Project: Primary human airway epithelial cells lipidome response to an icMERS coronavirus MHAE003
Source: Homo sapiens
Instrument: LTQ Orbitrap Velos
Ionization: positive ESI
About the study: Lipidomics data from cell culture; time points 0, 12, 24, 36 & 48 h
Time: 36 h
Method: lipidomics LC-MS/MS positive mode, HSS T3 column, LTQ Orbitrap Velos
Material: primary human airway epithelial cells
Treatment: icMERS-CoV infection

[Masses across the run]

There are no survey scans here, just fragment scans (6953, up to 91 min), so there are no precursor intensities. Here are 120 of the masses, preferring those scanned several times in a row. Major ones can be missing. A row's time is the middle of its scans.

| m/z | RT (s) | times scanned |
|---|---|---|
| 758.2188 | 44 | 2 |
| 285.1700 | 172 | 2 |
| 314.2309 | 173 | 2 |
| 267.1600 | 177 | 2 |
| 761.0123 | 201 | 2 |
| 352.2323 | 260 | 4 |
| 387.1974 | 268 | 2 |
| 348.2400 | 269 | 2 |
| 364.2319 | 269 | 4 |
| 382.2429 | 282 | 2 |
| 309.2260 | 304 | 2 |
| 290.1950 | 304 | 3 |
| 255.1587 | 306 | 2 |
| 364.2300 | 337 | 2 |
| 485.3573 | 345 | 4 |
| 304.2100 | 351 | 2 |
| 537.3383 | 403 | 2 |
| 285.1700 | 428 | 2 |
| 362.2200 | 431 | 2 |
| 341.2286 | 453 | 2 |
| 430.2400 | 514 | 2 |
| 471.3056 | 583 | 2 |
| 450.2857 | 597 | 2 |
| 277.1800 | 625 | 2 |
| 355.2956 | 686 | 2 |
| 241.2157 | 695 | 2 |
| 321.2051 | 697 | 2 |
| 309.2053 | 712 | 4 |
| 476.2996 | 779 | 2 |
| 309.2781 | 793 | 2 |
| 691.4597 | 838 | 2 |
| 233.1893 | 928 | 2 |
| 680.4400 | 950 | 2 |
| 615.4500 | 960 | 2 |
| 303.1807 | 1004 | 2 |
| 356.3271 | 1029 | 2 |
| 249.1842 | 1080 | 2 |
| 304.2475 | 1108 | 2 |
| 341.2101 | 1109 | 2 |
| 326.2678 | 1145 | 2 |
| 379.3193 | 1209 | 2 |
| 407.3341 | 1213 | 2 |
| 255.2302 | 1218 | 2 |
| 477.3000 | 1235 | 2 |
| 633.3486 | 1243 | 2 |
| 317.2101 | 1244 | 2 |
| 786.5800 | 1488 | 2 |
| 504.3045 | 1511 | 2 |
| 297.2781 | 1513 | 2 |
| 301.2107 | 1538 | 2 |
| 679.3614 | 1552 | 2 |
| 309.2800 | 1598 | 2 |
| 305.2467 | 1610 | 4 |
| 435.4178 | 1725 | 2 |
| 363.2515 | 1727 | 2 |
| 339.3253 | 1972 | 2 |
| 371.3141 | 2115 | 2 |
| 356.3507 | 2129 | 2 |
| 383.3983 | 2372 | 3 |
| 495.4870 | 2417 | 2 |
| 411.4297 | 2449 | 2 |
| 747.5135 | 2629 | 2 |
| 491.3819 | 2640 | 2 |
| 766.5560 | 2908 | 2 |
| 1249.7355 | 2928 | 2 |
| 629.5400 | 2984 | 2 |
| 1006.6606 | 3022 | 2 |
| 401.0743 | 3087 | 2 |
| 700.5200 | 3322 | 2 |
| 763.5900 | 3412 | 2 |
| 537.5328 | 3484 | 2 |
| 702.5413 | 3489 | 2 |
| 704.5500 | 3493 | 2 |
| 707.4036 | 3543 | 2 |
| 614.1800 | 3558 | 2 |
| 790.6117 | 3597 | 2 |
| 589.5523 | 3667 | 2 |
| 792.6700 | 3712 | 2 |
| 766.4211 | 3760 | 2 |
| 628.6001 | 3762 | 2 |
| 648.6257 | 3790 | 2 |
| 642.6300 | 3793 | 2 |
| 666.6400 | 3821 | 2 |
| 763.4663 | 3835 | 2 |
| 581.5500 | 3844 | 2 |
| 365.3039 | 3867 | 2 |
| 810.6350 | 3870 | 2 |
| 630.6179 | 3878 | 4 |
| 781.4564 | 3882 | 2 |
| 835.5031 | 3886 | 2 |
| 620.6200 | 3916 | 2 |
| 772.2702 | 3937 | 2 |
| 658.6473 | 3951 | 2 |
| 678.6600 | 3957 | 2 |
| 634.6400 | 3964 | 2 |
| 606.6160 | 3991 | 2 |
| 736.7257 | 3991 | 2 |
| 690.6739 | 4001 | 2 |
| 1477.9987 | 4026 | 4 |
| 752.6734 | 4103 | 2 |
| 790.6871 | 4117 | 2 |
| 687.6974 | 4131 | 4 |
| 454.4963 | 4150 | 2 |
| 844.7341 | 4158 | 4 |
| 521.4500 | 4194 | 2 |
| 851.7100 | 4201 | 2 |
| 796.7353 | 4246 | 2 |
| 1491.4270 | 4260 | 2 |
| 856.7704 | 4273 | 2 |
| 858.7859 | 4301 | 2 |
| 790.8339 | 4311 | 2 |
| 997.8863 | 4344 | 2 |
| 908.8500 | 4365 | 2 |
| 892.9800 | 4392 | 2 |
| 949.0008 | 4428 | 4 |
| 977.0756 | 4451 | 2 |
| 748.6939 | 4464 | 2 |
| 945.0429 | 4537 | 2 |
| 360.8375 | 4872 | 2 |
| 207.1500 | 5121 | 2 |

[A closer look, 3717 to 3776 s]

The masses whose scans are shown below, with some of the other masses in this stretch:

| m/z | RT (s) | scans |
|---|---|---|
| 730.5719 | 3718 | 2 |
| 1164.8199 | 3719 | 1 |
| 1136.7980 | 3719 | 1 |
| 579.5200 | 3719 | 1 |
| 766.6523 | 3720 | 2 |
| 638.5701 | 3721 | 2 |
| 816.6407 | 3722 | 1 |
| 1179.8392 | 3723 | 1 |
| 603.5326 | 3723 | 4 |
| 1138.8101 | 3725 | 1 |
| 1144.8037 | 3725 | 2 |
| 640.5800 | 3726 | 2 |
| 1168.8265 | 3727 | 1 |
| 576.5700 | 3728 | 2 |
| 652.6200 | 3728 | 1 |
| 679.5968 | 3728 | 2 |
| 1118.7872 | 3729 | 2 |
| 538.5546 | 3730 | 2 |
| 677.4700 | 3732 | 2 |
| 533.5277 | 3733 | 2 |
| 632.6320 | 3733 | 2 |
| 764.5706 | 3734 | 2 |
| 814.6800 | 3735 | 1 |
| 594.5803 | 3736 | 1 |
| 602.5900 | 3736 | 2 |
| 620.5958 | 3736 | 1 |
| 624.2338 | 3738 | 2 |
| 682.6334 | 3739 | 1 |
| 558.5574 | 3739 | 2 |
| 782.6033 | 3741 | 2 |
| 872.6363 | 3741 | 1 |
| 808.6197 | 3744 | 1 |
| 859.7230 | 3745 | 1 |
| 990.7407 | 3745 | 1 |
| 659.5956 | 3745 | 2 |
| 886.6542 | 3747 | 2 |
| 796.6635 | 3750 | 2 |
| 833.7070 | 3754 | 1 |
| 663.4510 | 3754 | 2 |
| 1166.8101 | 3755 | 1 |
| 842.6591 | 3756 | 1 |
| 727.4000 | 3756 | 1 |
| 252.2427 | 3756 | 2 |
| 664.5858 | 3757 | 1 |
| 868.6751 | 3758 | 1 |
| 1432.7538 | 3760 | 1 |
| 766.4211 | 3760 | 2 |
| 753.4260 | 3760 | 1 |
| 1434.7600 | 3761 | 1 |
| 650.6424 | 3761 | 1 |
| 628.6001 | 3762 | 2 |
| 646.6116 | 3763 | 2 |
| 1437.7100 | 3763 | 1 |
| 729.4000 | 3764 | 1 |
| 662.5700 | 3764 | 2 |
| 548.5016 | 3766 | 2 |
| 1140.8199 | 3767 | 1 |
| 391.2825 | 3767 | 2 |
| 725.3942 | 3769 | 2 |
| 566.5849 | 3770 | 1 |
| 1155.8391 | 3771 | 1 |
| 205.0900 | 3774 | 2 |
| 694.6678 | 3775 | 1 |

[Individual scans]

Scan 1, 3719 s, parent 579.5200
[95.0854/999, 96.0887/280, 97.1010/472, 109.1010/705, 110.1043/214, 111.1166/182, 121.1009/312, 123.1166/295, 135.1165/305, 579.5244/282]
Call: Fragments with one fitting formula: 135.1165 C10H15+, 123.1166 C9H15+, 121.1009 C9H13+, 111.1166 C8H15+, 109.1010 C8H13+, 97.1010 C7H13+, 95.0854 C7H11+.

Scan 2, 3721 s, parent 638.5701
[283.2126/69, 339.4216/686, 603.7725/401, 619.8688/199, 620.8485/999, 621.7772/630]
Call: The ion is C39H76NO5+. This scan alone may not settle the call. Some main peaks are unassigned, so the spectrum may be mixed.

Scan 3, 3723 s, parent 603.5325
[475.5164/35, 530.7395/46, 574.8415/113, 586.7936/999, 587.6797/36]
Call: The ion is C39H71O4+. This scan alone may not settle the call. Some main peaks are unassigned, so the spectrum may be mixed.

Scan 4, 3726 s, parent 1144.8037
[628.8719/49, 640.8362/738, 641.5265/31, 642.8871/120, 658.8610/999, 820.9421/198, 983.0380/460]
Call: Tentative composition C62H114NO17+. This scan alone may not settle the call. Some main peaks are unassigned, so the spectrum may be mixed.

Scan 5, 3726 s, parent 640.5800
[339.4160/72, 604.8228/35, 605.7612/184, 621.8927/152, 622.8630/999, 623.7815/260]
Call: Likely inorganic or metal-containing ion. Estimated probability 0.65.

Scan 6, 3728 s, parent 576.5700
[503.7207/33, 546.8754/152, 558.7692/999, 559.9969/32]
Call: Likely inorganic or metal-containing ion. Estimated probability 0.65.

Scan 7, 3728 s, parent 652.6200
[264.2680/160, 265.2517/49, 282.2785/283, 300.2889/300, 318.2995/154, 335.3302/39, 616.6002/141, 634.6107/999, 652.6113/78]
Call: A weak lead: Cer 41:1;O3, C41H81NO4, [M+H]+. Estimated probability 0.54.
Fragment ions: 264.2680: C18H34N+; 265.2517: C18H33O+; 282.2785: C18H36NO+; 300.2889: C18H38NO2+; 318.2995: C18H40NO3+; 616.6002: C41H78NO2+ (loss of 2 H2O); 634.6107: C41H80NO3+ (loss of H2O)

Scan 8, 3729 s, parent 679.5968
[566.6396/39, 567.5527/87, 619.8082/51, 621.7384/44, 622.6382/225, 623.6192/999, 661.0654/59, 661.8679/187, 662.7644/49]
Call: Likely inorganic or metal-containing ion. Estimated probability 0.65.

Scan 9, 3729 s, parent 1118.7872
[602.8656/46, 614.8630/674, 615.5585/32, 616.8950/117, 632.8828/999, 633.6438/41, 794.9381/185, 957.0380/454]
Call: The ion is C60H112NO17+. This scan alone may not settle the call. Some main peaks are unassigned, so the spectrum may be mixed.

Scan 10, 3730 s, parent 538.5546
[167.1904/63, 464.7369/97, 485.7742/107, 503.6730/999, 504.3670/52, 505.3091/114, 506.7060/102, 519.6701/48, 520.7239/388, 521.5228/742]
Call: Likely inorganic or metal-containing ion. Estimated probability 0.65.

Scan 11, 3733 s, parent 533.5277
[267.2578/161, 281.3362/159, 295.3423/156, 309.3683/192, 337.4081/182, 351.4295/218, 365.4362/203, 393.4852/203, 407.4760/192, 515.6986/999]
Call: The ion is C36H69O2+. This scan alone may not settle the call. Some main peaks are unassigned, so the spectrum may be mixed.

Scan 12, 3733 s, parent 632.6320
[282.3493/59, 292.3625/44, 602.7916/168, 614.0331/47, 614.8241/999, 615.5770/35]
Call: The ion is C42H82NO2+. This scan alone may not settle the call. Some main peaks are unassigned, so the spectrum may be mixed.

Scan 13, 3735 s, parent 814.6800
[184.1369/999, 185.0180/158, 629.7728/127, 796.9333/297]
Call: A weak lead: SM 41:3;O2, C46H89N2O6P, [M+NH4]+. This scan alone may not settle the call. Estimated probability 0.52.

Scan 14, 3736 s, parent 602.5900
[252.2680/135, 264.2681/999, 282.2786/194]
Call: Likely inorganic or metal-containing ion. This scan alone may not settle the call. Estimated probability 0.78.

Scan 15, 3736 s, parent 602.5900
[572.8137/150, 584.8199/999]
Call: Likely inorganic or metal-containing ion. This scan alone may not settle the call. Estimated probability 0.78.

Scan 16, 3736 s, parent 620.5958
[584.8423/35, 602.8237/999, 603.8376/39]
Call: Likely inorganic or metal-containing ion. Estimated probability 0.65.

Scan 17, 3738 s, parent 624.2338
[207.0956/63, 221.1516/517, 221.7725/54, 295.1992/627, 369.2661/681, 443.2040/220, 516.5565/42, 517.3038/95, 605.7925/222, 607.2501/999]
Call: Likely siloxane background ion. This scan alone may not settle the call. Estimated probability 0.93.

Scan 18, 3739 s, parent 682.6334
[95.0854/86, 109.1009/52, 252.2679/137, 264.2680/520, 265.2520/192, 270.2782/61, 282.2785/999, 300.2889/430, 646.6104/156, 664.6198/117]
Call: A weak lead: Cer 42:1;O4, C42H83NO5, [M+H]+. Estimated probability 0.55.
Fragment ions: 95.0854: C7H11+; 109.1009: C8H13+; 252.2679: C17H34N+; 264.2680: C18H34N+; 265.2520: C18H33O+; 270.2782: C17H36NO+; 282.2785: C18H36NO+; 300.2889: C18H38NO2+; 646.6104: C42H80NO3+ (loss of 2 H2O); 664.6198: C42H82NO4+ (loss of H2O)

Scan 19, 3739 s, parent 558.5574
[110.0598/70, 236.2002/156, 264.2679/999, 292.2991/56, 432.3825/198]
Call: Tentative formulas, best first: C38H72NO+, score 0.80. Assuming C38H72NO+: assigned product ions: 292.2991 C20H38N+, 264.2679 C18H34N+, 236.2002 C15H26NO+, 110.0598 C6H8NO+.

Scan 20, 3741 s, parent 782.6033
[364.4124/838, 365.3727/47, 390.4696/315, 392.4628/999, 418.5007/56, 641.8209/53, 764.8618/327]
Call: Tentative composition C45H85NO7P+. Some main peaks are unassigned, so the spectrum may be mixed.

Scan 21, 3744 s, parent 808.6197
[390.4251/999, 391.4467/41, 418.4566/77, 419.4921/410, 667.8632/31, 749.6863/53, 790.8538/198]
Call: Tentative composition C47H87NO7P+. This scan alone may not settle the call.

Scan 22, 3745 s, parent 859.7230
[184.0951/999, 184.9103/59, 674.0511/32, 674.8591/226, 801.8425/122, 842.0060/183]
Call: Tentative composition C49H100N2O7P+. This scan alone may not settle the call.

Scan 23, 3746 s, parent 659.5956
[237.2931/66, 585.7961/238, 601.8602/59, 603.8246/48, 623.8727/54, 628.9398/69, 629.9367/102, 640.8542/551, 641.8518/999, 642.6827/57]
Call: Likely inorganic or metal-containing ion. Estimated probability 0.65.

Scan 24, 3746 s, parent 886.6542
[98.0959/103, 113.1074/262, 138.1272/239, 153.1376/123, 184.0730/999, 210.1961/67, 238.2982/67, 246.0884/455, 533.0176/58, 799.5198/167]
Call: Fragments with one fitting formula: 153.1376 C9H17N2+, 138.1272 C9H16N+, 113.1074 C6H13N2+, 98.0959 C6H12N+.

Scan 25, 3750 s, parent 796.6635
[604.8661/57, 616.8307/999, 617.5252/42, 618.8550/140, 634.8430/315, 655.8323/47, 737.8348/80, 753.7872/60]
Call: The ion is C47H90NO8+. This scan alone may not settle the call. Some main peaks are unassigned, so the spectrum may be mixed.

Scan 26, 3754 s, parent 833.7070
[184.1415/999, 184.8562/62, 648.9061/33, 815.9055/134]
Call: The ion is C47H98N2O7P+. This scan alone may not settle the call. Some main peaks are unassigned, so the spectrum may be mixed.

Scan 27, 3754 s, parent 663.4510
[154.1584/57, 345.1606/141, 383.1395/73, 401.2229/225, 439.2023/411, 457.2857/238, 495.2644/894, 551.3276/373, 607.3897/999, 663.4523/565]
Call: [M+H]+ of C42H63O4P, probably Tris(2,4-di-tert-butylphenyl)phosphate, CC(C)(C)c1ccc(OP(=O)(Oc2ccc(C(C)(C)C)cc2C(C)(C)C)Oc2ccc(C(C)(C)C)cc2C(C)(C)C)c(C(C)(C)C)c1. Estimated probability 0.76. Class: Organic phosphoric acids and derivatives.
Fragment ions: 345.1606: C20H26O3P+; 383.1395: C22H24O4P+; 401.2229: C24H34O3P+; 439.2023: C26H32O4P+; 457.2857: C28H42O3P+; 495.2644: C30H40O4P+ (loss of C12H24); 551.3276: C34H48O4P+ (loss of C8H16); 607.3897: C38H56O4P+ (loss of C4H8); 663.4523: C42H64O4P+ (precursor)
Structure candidates for C42H63O4P [M+H]+, most likely first: 0.76 Tris(2,4-di-tert-butylphenyl)phosphate, CC(C)(C)c1ccc(OP(=O)(Oc2ccc(C(C)(C)C)cc2C(C)(C)C)Oc2ccc(C(C)(C)C)cc2C(C)(C)C)c(C(C)(C)C)c1; 0.04 tris(3,5-ditert-butylphenyl) phosphate, CC(C)(C)c1cc(OP(=O)(Oc2cc(C(C)(C)C)cc(C(C)(C)C)c2)Oc2cc(C(C)(C)C)cc(C(C)(C)C)c2)cc(C(C)(C)C)c1; 0.20 something else

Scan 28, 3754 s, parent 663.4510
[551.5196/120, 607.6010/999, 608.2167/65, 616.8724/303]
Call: Tentative composition C42H64O4P+. This scan alone may not settle the call. Some main peaks are unassigned, so the spectrum may be mixed.

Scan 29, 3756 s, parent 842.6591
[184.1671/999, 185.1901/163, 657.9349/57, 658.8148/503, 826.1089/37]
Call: Tentative composition C48H93NO8P+. Some main peaks are unassigned, so the spectrum may be mixed.

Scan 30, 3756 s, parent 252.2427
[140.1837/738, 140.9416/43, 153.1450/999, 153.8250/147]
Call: The ion is C15H30N3+. This scan alone may not settle the call. Some main peaks are unassigned, so the spectrum may be mixed.

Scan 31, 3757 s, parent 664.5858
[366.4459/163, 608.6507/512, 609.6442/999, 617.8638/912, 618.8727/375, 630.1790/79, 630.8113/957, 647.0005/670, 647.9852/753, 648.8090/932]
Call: Likely inorganic or metal-containing ion. Estimated probability 0.65.

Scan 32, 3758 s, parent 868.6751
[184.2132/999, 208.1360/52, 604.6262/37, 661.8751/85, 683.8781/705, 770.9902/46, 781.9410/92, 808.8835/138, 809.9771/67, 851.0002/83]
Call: Tentative composition C50H95NO8P+. This scan alone may not settle the call.

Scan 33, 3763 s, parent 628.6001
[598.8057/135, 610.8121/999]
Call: Likely inorganic or metal-containing ion. This scan alone may not settle the call. Estimated probability 0.75.

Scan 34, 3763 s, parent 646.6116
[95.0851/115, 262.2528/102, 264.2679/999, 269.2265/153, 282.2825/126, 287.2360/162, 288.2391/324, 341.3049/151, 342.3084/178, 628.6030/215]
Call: Ion C42H80NO3+, likely [M+H]+ of C42H79NO3; structure open. Estimated probability 0.86. Class: Sphingolipids.
Fragment ions: 95.0851: C7H11+; 262.2528: C18H32N+; 264.2679: C18H34N+; 269.2265: C20H29+; 287.2360: C20H31O+; 341.3049: C21H41O3+; 628.6030: C42H78NO2+ (loss of H2O)

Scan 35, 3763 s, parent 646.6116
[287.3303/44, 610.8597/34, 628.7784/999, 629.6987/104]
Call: Likely inorganic or metal-containing ion. Estimated probability 0.65.

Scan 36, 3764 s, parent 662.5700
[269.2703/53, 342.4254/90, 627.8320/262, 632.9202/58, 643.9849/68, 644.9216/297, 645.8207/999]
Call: The ion is C41H76NO5+. This scan alone may not settle the call.

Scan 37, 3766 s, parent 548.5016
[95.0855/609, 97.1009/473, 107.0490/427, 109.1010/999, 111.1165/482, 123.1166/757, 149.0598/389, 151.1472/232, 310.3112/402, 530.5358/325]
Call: Tentative composition C35H66NO3+. Estimated probability 0.77.
Fragment ions: 95.0855: C7H11+; 97.1009: C7H13+; 107.0490: C7H7O+; 109.1010: C8H13+; 111.1165: C8H15+; 123.1166: C9H15+; 149.0598: C9H9O2+; 151.1472: C11H19+

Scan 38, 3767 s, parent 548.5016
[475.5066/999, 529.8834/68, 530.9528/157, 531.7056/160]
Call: Likely inorganic or metal-containing ion. Estimated probability 0.65.

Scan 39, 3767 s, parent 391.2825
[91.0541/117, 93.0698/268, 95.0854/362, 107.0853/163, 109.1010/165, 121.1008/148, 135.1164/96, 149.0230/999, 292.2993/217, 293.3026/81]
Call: Ion C24H39O4+, likely [M+H]+ of C24H38O4; structure open. Estimated probability 0.75.
Fragment ions: 91.0541: C7H7+; 93.0698: C7H9+; 95.0854: C7H11+; 107.0853: C8H11+; 109.1010: C8H13+; 121.1008: C9H13+; 135.1164: C10H15+; 149.0230: C8H5O3+

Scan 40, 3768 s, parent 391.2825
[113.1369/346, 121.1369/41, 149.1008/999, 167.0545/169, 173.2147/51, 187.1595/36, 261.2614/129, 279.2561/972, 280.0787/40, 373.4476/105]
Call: Tentative composition C24H39O4+. Some main peaks are unassigned, so the spectrum may be mixed.

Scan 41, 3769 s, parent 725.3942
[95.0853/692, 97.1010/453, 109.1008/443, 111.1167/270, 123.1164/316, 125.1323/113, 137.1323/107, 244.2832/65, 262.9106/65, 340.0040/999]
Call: Fragments with one fitting formula: 137.1323 C10H17+, 125.1323 C9H17+, 123.1164 C9H15+, 111.1167 C8H15+, 109.1008 C8H13+, 97.1010 C7H13+, 95.0853 C7H11+.

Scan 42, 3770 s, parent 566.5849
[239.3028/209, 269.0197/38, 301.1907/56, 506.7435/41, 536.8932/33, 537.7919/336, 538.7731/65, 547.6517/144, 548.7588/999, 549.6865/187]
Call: Tentative composition C37H76NO2+. This scan alone may not settle the call.

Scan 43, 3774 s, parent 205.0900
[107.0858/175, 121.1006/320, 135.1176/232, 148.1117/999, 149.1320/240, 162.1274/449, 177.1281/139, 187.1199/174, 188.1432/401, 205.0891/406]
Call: Not annotated.

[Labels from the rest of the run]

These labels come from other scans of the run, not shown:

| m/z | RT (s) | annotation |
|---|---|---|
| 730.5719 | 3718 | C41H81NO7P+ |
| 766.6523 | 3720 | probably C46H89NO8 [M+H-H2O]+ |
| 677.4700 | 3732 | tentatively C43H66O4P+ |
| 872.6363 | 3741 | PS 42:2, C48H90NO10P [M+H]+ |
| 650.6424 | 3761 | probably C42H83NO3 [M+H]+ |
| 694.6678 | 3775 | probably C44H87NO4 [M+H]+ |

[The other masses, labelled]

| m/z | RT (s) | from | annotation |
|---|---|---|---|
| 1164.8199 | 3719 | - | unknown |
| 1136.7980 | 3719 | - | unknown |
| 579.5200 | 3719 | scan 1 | unknown |
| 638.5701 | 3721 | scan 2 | probably C39H76NO5+ (the spectrum may be mixed) |
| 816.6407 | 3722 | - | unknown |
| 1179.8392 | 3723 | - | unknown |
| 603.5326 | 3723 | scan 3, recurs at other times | probably C39H71O4+ (the spectrum may be mixed) (perhaps background, or a peak's tail) |
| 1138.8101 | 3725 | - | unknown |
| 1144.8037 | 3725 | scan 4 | tentatively C62H114NO17+ (the spectrum may be mixed) |
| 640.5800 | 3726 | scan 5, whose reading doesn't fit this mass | unknown |
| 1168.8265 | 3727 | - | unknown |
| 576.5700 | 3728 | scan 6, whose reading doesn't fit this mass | unknown |
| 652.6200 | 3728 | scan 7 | tentatively Cer 41:1;O3, C41H81NO4 [M+H]+ |
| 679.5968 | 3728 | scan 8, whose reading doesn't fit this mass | unknown |
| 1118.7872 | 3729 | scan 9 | probably C60H112NO17+ (the spectrum may be mixed) |
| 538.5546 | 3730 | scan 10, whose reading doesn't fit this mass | unknown |
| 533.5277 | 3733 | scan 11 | probably C36H69O2+ (the spectrum may be mixed) |
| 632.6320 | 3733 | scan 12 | probably C42H82NO2+ (the spectrum may be mixed) |
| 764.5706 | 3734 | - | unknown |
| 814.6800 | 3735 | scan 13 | tentatively SM 41:3;O2, C46H89N2O6P [M+NH4]+ |
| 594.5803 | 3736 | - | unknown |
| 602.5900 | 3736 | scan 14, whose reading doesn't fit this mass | unknown |
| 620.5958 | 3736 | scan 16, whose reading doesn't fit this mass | unknown |
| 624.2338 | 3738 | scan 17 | probably a siloxane background ion |
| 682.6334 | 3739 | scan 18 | tentatively Cer 42:1;O4, C42H83NO5 [M+H]+ |
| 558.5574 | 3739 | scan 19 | unknown |
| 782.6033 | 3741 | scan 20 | tentatively C45H85NO7P+ (the spectrum may be mixed) |
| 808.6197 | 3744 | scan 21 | tentatively C47H87NO7P+ |
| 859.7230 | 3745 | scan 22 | tentatively C49H100N2O7P+ |
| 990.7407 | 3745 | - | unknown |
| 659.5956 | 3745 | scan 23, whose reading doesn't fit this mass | unknown |
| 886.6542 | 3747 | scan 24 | unknown |
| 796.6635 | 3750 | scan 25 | probably C47H90NO8+ (the spectrum may be mixed) |
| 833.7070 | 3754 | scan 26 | probably C47H98N2O7P+ (the spectrum may be mixed) |
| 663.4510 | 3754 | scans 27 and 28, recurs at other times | likely Tris(2,4-di-tert-butylphenyl)phosphate, C42H63O4P [M+H]+, usually a lab contaminant (perhaps background, or a peak's tail) |
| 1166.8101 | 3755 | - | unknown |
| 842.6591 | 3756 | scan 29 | tentatively C48H93NO8P+ (the spectrum may be mixed) |
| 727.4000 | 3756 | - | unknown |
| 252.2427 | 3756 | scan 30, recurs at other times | probably C15H30N3+ (the spectrum may be mixed) (perhaps background, or a peak's tail) |
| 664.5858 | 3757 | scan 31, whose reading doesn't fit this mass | unknown |
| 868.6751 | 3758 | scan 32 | tentatively C50H95NO8P+ |
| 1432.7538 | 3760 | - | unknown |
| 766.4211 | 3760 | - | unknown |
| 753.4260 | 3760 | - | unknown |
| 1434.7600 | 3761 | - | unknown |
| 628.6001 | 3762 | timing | probably [M+H-H2O]+ of the molecule that gives 646.6116 (C42H79NO3) |
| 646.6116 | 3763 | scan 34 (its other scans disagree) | probably C42H79NO3 [M+H]+ |
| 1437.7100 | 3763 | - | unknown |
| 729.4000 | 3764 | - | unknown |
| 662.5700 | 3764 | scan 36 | probably C41H76NO5+ |
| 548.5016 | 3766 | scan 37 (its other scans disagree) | tentatively C35H66NO3+ |
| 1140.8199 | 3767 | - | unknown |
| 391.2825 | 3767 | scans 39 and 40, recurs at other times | probably C24H38O4 [M+H]+ (perhaps background, or a peak's tail) |
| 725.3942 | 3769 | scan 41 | unknown |
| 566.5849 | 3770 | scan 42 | tentatively C37H76NO2+ |
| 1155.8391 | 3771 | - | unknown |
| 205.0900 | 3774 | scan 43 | unknown |

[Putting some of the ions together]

- At 3763 s, 2 masses probably come from one molecule, C42H79NO3: 646.6116 [M+H]+ and 628.6001 [M+H-H2O]+.